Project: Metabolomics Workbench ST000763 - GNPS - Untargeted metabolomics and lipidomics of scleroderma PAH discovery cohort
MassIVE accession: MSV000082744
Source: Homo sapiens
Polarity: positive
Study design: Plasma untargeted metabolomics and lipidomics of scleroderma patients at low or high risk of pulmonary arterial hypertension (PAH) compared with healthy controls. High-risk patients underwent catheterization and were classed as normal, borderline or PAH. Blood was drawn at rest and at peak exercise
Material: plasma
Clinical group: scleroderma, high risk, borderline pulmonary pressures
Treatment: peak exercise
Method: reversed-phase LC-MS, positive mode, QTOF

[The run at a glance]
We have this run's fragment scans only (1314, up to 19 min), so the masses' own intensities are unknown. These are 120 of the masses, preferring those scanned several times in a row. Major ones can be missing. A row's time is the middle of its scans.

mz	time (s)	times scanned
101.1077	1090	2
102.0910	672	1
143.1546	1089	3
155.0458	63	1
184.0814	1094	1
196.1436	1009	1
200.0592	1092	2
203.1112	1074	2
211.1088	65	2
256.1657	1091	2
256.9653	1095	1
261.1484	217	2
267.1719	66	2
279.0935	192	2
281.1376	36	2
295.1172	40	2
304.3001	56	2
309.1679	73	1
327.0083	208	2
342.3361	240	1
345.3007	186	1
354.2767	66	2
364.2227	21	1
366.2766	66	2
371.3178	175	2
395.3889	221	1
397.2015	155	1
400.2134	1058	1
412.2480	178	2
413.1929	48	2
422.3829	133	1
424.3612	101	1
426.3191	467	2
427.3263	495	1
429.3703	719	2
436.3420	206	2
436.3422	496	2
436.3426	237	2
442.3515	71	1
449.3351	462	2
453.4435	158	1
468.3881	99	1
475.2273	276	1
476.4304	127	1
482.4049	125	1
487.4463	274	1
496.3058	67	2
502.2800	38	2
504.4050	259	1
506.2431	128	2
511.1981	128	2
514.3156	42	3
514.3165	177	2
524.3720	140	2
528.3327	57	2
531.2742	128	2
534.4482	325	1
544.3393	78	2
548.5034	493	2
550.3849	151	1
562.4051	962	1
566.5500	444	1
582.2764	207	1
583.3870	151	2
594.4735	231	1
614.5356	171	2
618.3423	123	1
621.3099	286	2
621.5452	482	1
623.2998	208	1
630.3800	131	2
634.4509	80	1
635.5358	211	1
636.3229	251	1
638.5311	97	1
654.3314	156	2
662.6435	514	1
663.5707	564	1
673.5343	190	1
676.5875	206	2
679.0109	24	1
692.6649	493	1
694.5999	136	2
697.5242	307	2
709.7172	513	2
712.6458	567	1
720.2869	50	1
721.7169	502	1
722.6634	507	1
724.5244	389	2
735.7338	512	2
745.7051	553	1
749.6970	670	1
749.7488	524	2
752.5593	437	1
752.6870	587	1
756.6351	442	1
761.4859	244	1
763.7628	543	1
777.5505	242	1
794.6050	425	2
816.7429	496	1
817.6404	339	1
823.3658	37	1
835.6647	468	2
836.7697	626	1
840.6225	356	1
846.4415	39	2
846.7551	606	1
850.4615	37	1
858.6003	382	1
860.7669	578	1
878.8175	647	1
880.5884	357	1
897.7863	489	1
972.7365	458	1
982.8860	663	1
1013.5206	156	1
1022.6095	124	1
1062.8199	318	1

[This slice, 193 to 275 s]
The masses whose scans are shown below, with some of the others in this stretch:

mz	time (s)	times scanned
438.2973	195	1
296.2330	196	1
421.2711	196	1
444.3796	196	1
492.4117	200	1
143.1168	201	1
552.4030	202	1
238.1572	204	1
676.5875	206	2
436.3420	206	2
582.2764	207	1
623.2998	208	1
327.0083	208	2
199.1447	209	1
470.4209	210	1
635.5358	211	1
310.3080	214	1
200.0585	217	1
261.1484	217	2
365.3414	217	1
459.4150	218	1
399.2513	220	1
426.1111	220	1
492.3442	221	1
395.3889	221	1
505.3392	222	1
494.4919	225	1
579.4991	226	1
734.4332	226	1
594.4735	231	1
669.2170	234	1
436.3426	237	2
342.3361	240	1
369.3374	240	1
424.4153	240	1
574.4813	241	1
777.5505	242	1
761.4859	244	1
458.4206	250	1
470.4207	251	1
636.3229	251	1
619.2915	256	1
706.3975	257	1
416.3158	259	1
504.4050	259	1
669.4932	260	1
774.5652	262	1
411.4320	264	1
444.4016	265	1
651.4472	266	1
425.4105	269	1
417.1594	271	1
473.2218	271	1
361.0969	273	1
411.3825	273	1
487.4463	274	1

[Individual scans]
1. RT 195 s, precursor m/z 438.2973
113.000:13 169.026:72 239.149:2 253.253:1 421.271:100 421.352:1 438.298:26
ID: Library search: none. Formula candidates: C21H45NO6P+ 0.82; C26H41NNaO3+ 0.09. If C21H45NO6P+: fragment formulas: 421.271 C21H42O6P+, 169.026 C4H10O5P+, 113.000 CH6O4P+. Neutral losses: NH3 to 421.271.

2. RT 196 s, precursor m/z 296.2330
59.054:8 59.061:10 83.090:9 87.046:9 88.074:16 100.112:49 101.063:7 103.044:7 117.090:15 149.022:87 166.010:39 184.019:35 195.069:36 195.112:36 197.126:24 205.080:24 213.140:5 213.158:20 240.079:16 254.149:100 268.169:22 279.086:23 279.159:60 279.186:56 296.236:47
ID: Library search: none. Formula: undetermined. Fragments with one fitting formula: 100.112 C6H14N+, 59.061 C2H7N2+.

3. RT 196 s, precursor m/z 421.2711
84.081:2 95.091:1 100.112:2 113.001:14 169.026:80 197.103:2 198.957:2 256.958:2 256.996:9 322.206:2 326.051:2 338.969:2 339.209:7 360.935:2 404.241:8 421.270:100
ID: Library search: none. Formula candidates: C21H42O6P+ 0.50.

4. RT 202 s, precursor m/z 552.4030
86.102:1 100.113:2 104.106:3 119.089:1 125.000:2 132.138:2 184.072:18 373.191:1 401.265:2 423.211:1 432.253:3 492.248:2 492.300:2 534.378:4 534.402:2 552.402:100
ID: [M+H]+ of LPC 20:0, C28H58NO7P (rule-based lipid annotation).
Peak assignments:
- 100.113: C6H14N+
- 125.000: C2H6O4P+
- 132.138: C7H18NO+
- 401.265: C18H42O7P+
- 552.402: C28H59NO7P+ precursor

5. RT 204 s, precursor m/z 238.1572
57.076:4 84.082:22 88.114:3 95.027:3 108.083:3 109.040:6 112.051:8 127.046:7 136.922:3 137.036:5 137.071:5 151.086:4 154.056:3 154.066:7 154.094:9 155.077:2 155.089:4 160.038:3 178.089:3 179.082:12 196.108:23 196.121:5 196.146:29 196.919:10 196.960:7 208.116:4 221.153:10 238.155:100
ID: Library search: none. Formula: undetermined. Neutral losses: C2H2O to 196.146. Fragments with one fitting formula: 84.082 C5H10N+. Possible markers: 84.082 (lysine or pipecolate immonium).

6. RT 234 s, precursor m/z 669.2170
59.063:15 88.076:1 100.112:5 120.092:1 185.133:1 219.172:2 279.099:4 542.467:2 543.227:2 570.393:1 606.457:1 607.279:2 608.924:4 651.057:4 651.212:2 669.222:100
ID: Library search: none. Formula: undetermined. Fragments with one fitting formula: 100.112 C6H14N+, 88.076 C4H10NO+.

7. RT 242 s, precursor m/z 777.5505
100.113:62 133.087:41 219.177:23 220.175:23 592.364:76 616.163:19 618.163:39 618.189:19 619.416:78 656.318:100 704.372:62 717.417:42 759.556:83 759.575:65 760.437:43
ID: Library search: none. Formula: undetermined. Fragments with one fitting formula: 133.087 C6H13O3+, 100.113 C6H14N+. Possible markers: 133.087 (polyethylene glycol unit).

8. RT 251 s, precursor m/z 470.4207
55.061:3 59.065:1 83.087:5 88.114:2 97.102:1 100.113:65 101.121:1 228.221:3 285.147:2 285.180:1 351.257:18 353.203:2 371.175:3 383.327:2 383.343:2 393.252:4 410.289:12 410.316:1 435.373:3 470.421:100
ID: Ion formula C28H56NO4+; adduct and structure open. A better scan would help confirm this.
Peak assignments:
- 100.113: C6H14N+
- 470.421: C28H56NO4+ precursor

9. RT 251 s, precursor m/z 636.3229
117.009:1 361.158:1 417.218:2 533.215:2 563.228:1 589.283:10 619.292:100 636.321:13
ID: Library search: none. Formula: undetermined.

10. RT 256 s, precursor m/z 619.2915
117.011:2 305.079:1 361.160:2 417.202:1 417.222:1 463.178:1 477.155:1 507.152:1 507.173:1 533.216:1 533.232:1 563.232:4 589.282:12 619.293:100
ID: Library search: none. Formula: undetermined. Neutral losses: CH2O to 589.282, C4H8 to 563.232.

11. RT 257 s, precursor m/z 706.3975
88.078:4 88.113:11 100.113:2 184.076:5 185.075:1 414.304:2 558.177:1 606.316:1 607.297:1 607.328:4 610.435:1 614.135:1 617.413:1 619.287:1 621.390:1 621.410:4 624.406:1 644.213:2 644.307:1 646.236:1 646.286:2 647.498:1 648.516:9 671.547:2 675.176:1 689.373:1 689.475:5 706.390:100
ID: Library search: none. Formula: undetermined. Fragments with one fitting formula: 100.113 C6H14N+, 88.113 C5H14N+.

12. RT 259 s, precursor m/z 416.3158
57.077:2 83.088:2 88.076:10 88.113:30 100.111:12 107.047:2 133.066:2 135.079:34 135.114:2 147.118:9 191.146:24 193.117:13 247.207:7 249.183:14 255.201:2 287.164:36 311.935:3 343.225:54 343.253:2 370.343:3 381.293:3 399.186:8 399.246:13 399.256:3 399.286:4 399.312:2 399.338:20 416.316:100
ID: Ion formula C26H42NO3+; adduct and structure open. A better scan would help confirm this.

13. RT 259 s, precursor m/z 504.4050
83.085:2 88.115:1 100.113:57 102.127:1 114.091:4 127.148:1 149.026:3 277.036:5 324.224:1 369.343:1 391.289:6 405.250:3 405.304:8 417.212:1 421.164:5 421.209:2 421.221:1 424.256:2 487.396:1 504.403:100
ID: Tentative composition C31H54NO4+.
Peak assignments:
- 100.113: C6H14N+
- 114.091: C6H12NO+
- 504.403: C31H54NO4+ precursor

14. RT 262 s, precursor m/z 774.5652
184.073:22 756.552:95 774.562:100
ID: Probably PC 34:2;O, C42H80NO9P, as [M+H]+.
Peak assignments:
- 184.073: C5H15NO4P+
- 756.552: C42H79NO8P+
- 774.562: C42H81NO9P+ precursor

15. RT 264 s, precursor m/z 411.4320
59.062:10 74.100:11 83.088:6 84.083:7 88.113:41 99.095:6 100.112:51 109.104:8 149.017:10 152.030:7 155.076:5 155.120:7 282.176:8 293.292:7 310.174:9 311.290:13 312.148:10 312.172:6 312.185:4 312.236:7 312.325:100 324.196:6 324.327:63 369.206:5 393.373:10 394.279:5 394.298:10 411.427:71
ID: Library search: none. Formula candidates: C26H55N2O+ 0.20. Fragments with one fitting formula: 100.112 C6H14N+, 88.113 C5H14N+.

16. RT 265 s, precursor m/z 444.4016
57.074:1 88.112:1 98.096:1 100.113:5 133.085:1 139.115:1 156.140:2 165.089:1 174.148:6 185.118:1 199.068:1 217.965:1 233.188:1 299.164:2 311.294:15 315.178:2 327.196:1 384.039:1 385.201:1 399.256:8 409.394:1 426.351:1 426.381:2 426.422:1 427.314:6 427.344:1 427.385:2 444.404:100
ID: Tentative composition C26H54NO4+. A better scan would help confirm this.

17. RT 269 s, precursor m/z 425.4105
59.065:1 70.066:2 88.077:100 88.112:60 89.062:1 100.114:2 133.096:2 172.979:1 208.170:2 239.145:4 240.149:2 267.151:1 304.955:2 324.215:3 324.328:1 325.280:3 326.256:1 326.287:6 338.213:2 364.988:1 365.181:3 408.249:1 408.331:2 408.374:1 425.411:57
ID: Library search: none. Formula candidates: C26H53N2O2+ 0.58. The first would be C26H52N2O2 as [M+H]+. If C26H53N2O2+: assigned product ions: 88.112 C5H14N+, 88.077 C4H10NO+.

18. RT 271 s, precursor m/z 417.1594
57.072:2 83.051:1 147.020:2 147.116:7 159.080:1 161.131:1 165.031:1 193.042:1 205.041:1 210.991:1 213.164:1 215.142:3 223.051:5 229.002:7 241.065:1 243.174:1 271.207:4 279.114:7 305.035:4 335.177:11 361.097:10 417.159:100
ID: Likely CC(C)(C)c1ccc(OP2OCC3(COP(O)OC3)CO2)c(C(C)(C)C)c1 (C19H30O6P2, [M+H]+). Class: Benzene and substituted derivatives.
Peak assignments:
- 147.020: C5H8O3P+
- 147.116: C11H15+
- 159.080: C11H11O+
- 210.991: C5H9O5P2+ from *P1OCC2(CO1)COP(O)OC2
- 213.164: C16H21+
- 215.142: C15H19O+
- 229.002: C5H11O6P2+ from *OP1OCC2(COP(O)OC2)CO1
- 243.174: C17H23O+
- 305.035: C11H15O6P2+
- 335.177: C19H28O3P+
- 361.097: C15H23O6P2+
- 417.159: C19H31O6P2+ precursor
Structure candidates for C19H30O6P2 [M+H]+, most likely first:
- 0.79 CC(C)(C)c1ccc(OP2OCC3(COP(O)OC3)CO2)c(C(C)(C)C)c1
- 0.21 something else

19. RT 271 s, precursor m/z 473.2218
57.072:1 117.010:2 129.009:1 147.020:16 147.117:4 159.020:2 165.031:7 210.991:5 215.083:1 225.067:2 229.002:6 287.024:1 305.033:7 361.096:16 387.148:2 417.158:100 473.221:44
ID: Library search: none. Formula candidates: C23H39O6P2+ 0.27. Neutral losses: C4H8 to 417.158.

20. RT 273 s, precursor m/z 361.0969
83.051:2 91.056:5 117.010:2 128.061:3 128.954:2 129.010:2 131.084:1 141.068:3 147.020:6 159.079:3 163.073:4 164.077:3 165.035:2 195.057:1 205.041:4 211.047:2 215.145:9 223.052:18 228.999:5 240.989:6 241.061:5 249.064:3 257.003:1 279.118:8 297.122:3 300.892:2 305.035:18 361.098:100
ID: Tentative composition C15H23O6P2+. Possibly formed in the source.

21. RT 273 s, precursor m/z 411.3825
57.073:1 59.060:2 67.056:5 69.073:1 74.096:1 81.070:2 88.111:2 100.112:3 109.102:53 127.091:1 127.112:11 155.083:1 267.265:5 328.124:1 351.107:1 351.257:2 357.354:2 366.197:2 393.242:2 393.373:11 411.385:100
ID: Tentative composition C26H51O3+. A better scan would help confirm this.
Peak assignments:
- 81.070: C6H9+
- 109.102: C8H13+
- 127.112: C8H15O+
- 393.373: C26H49O2+
- 411.385: C26H51O3+ precursor

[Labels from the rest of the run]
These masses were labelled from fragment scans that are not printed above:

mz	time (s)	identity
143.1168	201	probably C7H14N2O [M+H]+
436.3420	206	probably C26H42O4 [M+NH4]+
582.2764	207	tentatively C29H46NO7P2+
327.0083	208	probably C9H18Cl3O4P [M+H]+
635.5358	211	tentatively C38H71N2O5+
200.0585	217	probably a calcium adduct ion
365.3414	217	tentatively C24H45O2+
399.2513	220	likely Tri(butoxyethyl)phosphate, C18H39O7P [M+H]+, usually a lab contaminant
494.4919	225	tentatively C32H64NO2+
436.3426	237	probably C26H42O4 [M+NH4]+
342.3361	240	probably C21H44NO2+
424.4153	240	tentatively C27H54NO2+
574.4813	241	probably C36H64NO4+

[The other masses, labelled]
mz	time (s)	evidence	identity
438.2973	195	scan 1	unlabelled
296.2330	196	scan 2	unlabelled
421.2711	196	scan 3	unlabelled
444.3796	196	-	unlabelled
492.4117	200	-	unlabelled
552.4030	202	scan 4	LPC 20:0, C28H58NO7P [M+H]+
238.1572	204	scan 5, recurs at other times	unlabelled (perhaps background, or a peak's tail)
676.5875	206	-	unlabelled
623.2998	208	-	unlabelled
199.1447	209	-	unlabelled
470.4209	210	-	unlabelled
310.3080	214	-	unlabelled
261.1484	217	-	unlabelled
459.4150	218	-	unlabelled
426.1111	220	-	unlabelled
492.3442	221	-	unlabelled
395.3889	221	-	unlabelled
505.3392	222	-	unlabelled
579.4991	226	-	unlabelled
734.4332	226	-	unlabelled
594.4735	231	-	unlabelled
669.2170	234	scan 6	unlabelled
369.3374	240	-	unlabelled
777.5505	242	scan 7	unlabelled
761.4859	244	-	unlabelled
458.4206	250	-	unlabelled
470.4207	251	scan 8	probably C28H56NO4+
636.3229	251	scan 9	unlabelled
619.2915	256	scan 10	unlabelled
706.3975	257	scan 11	unlabelled
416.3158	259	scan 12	probably C26H42NO3+
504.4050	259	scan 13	tentatively C31H54NO4+
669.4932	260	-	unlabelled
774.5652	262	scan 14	likely PC 34:2;O, C42H80NO9P [M+H]+
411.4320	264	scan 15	unlabelled
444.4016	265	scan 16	tentatively C26H54NO4+
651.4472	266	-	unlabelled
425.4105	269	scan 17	unlabelled
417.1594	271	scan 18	likely CC(C)(C)c1ccc(OP2OCC3(COP(O)OC3)CO2)c(C(C)(C)C)c1, C19H30O6P2 [M+H]+, usually a lab contaminant
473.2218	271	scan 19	unlabelled
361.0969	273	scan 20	tentatively C15H23O6P2+
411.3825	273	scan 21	tentatively C26H51O3+
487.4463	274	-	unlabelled